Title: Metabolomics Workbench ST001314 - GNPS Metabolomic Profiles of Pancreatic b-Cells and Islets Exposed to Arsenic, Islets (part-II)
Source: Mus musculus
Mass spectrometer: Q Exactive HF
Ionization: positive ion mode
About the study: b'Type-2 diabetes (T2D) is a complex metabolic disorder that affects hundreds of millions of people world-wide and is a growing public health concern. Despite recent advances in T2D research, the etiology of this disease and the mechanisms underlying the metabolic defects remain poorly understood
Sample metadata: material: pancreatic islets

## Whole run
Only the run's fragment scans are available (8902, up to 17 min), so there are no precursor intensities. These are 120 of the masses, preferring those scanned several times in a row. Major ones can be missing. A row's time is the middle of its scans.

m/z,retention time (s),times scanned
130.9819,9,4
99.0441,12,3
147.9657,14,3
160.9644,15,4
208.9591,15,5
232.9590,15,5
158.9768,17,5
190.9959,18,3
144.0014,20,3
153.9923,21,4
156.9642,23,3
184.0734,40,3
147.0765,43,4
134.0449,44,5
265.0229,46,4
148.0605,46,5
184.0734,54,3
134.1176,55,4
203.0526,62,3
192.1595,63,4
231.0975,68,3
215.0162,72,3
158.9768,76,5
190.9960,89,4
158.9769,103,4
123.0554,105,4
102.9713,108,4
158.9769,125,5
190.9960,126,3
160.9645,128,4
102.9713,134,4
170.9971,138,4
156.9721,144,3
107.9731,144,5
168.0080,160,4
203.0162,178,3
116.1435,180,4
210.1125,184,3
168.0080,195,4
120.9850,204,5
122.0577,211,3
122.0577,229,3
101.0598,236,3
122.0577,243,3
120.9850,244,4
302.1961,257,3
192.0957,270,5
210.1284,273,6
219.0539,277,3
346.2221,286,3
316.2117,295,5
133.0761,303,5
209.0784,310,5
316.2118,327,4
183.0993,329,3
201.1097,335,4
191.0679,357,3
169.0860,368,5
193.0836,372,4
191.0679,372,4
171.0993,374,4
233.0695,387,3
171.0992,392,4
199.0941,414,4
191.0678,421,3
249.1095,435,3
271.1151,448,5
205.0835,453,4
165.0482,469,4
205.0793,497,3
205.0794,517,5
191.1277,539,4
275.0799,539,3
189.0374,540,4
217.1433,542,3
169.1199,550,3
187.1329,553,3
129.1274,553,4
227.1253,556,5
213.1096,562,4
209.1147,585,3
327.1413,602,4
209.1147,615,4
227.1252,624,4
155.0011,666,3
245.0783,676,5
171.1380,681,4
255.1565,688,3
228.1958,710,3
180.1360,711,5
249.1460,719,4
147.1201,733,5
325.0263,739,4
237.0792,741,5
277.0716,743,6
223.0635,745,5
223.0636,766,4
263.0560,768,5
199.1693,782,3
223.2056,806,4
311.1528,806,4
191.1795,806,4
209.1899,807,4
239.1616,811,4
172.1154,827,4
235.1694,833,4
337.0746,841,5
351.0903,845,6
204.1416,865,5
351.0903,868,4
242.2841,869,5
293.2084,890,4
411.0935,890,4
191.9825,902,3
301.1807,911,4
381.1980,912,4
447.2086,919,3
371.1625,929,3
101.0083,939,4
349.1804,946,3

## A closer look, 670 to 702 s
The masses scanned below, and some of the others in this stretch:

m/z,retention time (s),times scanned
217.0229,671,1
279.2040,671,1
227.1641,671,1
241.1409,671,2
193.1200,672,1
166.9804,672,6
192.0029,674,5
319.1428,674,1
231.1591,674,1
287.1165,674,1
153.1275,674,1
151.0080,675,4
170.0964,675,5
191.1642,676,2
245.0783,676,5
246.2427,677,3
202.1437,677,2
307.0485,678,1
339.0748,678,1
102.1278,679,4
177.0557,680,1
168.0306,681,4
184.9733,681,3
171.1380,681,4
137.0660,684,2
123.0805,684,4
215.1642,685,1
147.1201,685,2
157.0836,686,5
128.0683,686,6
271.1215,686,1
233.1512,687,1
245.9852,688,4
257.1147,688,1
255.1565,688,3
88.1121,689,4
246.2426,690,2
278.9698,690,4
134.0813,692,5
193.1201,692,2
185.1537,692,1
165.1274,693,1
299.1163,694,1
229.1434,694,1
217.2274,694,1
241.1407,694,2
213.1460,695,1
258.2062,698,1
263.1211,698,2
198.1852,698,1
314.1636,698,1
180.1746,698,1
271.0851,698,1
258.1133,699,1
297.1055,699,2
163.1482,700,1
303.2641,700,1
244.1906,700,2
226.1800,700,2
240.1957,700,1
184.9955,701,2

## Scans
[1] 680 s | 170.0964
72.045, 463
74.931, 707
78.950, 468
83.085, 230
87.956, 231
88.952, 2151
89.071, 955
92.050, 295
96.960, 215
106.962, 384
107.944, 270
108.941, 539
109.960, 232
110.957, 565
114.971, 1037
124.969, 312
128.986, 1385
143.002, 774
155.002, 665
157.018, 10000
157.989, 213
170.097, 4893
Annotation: Best ion formula, uncertain: C12H12N+. Much of the strong signal is not assigned to this ion.

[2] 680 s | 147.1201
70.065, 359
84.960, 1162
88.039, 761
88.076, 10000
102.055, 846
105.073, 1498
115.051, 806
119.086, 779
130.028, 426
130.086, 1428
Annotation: Best ion formula, uncertain: C8H19S+. Much of the strong signal is not assigned to this ion.

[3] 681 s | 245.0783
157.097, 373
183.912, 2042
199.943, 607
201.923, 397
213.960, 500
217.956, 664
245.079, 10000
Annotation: Ion formula C12H14NaO4+; adduct and structure open. Another ion of the same compound would help confirm this.

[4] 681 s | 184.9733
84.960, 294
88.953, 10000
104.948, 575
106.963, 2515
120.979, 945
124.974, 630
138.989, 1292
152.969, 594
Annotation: Reads as inorganic or metal-containing ion.

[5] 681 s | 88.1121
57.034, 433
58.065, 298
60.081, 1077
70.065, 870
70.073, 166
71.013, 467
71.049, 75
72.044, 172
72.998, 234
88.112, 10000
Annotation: Ion C5H14N+, likely [M+H]+ of C5H13N; structure open.

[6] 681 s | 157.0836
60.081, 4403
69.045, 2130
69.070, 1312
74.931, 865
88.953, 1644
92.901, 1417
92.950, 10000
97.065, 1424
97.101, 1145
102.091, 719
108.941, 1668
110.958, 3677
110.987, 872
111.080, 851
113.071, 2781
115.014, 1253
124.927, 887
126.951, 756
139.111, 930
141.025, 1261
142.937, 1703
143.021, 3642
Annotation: Best ion formula, uncertain: C6H14NaO3+. This spectrum alone may not be enough to confirm it.

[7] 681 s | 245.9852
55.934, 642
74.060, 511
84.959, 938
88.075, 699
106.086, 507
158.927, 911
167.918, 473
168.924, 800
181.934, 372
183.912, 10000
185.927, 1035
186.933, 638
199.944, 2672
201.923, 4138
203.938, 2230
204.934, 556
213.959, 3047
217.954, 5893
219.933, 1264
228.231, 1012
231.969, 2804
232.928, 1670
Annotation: Reads as inorganic or metal-containing ion.

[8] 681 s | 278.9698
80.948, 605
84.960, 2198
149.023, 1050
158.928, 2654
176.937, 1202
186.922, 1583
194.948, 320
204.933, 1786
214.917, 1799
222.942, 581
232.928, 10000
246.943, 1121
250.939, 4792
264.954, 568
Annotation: Reads as inorganic or metal-containing ion.

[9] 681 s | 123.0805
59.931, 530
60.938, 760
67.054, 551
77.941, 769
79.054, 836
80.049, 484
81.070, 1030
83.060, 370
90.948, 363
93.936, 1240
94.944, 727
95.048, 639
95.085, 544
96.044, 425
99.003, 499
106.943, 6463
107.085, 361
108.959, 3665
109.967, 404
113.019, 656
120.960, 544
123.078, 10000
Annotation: Neutral losses: C2H2O to 81.070. Formula: undetermined. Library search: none.

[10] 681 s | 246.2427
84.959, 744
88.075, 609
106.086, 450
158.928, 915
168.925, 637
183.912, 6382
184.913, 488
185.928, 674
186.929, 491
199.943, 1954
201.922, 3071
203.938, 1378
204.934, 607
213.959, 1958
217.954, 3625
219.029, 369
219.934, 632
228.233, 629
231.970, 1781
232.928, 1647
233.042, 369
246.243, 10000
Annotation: Best ion formula, uncertain: C14H32NO2+. Much of the strong signal is not assigned to this ion.

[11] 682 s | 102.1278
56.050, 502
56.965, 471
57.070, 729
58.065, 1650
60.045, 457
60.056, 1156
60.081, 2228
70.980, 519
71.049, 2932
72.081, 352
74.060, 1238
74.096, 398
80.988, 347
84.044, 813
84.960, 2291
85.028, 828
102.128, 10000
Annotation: Ion formula C6H16N+; adduct and structure open.

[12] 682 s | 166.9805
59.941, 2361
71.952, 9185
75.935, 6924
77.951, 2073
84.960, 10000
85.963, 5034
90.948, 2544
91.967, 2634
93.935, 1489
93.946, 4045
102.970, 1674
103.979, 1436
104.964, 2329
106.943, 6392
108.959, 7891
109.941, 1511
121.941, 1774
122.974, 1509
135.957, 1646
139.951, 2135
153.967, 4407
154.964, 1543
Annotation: Reads as inorganic or metal-containing ion.

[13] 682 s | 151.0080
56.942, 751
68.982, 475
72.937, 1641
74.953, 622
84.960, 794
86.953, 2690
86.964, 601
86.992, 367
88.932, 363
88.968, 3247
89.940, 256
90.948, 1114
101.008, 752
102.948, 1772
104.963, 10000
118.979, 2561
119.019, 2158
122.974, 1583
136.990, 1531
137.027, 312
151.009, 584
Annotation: Reads as inorganic or metal-containing ion.

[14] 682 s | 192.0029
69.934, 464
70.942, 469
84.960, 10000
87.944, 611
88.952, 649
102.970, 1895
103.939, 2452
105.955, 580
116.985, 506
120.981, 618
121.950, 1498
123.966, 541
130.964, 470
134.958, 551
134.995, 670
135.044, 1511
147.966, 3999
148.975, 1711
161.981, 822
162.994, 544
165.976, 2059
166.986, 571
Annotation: Reads as inorganic or metal-containing ion.

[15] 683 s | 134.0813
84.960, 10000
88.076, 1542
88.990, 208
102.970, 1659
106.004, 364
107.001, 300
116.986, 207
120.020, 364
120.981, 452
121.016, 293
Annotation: Best ion formula, uncertain: C5H12NO3+. Another ion of the same compound would help confirm this. Much of the strong signal is not assigned to this ion.

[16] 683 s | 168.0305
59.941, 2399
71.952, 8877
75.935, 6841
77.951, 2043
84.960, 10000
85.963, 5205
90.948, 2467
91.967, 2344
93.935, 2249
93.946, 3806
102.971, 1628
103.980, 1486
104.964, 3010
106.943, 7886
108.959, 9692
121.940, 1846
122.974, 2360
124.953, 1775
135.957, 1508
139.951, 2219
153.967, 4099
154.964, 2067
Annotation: Reads as inorganic or metal-containing ion.

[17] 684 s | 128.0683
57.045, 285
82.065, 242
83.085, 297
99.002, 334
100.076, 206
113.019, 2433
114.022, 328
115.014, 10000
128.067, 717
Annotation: Ion formula C4H11NNaO2+; adduct and structure open. Another ion of the same compound would help confirm this. Much of the strong signal is not assigned to this ion.

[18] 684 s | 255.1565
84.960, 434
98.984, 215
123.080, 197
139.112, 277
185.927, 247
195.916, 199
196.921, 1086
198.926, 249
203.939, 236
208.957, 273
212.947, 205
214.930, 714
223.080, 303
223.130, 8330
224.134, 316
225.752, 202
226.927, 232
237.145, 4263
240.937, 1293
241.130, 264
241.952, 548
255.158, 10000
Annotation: Neutral losses: H2O to 237.145, CH4O to 223.130. Formula: undetermined. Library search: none.

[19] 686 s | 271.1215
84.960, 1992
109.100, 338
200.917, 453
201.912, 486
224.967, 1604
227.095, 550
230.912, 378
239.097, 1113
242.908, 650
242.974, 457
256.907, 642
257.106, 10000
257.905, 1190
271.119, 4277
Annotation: Reads as metal adduct ion.

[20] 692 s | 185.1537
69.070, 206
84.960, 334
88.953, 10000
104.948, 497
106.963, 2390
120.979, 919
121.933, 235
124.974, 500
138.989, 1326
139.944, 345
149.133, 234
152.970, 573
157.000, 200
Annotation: Best ion formula, uncertain: C11H21O2+. Much of the strong signal is not assigned to this ion.

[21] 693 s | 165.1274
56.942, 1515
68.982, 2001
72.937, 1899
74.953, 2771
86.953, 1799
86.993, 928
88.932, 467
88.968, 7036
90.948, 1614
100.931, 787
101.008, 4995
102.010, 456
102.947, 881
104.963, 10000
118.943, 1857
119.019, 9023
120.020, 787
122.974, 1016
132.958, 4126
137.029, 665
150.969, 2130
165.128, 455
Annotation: Best ion formula, uncertain: C11H17O+. May be an in-source fragment. Much of the strong signal is not assigned to this ion.

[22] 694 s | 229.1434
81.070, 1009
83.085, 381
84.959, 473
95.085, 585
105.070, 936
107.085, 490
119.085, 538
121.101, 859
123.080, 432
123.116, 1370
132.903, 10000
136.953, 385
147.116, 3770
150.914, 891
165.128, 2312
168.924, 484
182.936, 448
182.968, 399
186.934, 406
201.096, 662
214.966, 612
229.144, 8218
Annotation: Ion C12H21O4+, likely [M+H]+ of C12H20O4; structure open.

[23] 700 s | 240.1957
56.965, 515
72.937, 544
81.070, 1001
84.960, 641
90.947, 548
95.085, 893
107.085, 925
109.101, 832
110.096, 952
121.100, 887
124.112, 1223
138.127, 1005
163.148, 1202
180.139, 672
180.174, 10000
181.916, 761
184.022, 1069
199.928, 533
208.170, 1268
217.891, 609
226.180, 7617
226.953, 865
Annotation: Ion C14H26NO2+, likely [M+H]+ of C14H25NO2; structure open.
Peak formulas, by exact mass:
226.180 C13H24NO2+ (loss of CH2)
208.170 C13H22NO+ (loss of CH4O)
180.174 C12H22N+ (loss of C2H4O2)
180.139 C11H18NO+ (loss of C3H8O)
163.148 C12H19+ (loss of C2H7NO2)
138.127 C9H16N+ (loss of C5H10O2)
124.112 C8H14N+ (loss of C6H12O2)
121.100 C9H13+ (loss of C5H13NO2)
110.096 C7H12N+ (loss of C7H14O2)
109.101 C8H13+ (loss of C6H13NO2)
107.085 C8H11+ (loss of C6H15NO2)
95.085 C7H11+ (loss of C7H15NO2)
81.070 C6H9+ (loss of C8H17NO2)

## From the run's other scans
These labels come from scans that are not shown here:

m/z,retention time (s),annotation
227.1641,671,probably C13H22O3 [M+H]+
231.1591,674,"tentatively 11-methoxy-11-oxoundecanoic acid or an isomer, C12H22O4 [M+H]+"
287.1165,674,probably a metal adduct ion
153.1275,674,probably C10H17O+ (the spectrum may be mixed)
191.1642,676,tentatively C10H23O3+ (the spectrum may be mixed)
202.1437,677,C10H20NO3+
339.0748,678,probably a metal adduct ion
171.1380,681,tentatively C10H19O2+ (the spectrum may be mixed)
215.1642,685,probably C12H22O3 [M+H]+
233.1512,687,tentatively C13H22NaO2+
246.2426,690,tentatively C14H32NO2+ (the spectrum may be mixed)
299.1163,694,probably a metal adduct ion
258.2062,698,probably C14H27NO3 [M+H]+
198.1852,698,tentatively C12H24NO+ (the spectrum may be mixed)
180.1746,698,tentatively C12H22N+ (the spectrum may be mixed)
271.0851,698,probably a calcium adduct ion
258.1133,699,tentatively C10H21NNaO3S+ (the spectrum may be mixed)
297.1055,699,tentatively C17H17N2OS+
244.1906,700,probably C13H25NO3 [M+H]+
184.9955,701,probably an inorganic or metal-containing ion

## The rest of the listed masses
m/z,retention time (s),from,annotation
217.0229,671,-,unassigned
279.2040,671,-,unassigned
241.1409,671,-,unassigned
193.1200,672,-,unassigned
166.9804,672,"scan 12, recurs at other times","probably an inorganic or metal-containing ion (perhaps background, or a peak's tail)"
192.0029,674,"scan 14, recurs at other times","probably an inorganic or metal-containing ion (perhaps background, or a peak's tail)"
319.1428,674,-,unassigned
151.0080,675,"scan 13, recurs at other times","probably an inorganic or metal-containing ion (perhaps background, or a peak's tail)"
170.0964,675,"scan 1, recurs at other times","tentatively C12H12N+ (the spectrum may be mixed) (perhaps background, or a peak's tail)"
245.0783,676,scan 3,probably C12H14NaO4+
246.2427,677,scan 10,tentatively C14H32NO2+ (the spectrum may be mixed)
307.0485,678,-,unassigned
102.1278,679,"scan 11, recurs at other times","probably C6H16N+ (perhaps background, or a peak's tail)"
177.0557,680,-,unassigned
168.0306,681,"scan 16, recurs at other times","probably an inorganic or metal-containing ion (perhaps background, or a peak's tail)"
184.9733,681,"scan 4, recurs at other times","probably an inorganic or metal-containing ion (perhaps background, or a peak's tail)"
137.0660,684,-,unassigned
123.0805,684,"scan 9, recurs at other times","unassigned (perhaps background, or a peak's tail)"
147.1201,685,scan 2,tentatively C8H19S+ (the spectrum may be mixed)
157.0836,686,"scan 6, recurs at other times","tentatively C6H14NaO3+ (perhaps background, or a peak's tail)"
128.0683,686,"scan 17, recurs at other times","probably C4H11NNaO2+ (the spectrum may be mixed) (perhaps background, or a peak's tail)"
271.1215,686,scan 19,probably a metal adduct ion
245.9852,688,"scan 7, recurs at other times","probably an inorganic or metal-containing ion (perhaps background, or a peak's tail)"
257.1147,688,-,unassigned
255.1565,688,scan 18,unassigned
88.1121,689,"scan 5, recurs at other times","probably C5H13N [M+H]+ (perhaps background, or a peak's tail)"
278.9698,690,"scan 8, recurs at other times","probably an inorganic or metal-containing ion (perhaps background, or a peak's tail)"
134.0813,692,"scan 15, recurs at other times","tentatively C5H12NO3+ (the spectrum may be mixed) (perhaps background, or a peak's tail)"
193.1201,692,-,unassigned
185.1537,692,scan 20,tentatively C11H21O2+ (the spectrum may be mixed)
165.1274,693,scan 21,tentatively C11H17O+ (the spectrum may be mixed)
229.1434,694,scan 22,probably C12H20O4 [M+H]+
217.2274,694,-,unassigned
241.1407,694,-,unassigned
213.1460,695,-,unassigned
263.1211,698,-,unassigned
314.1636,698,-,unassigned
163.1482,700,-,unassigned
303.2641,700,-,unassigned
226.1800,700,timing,probably [M+H-H2O]+ of the molecule that gives 244.1906 (C13H25NO3)
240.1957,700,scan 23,probably C14H25NO2 [M+H]+

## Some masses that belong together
- At 700 s, 2 masses probably come from one molecule, C13H25NO3: 244.1906 [M+H]+ and 226.1800 [M+H-H2O]+.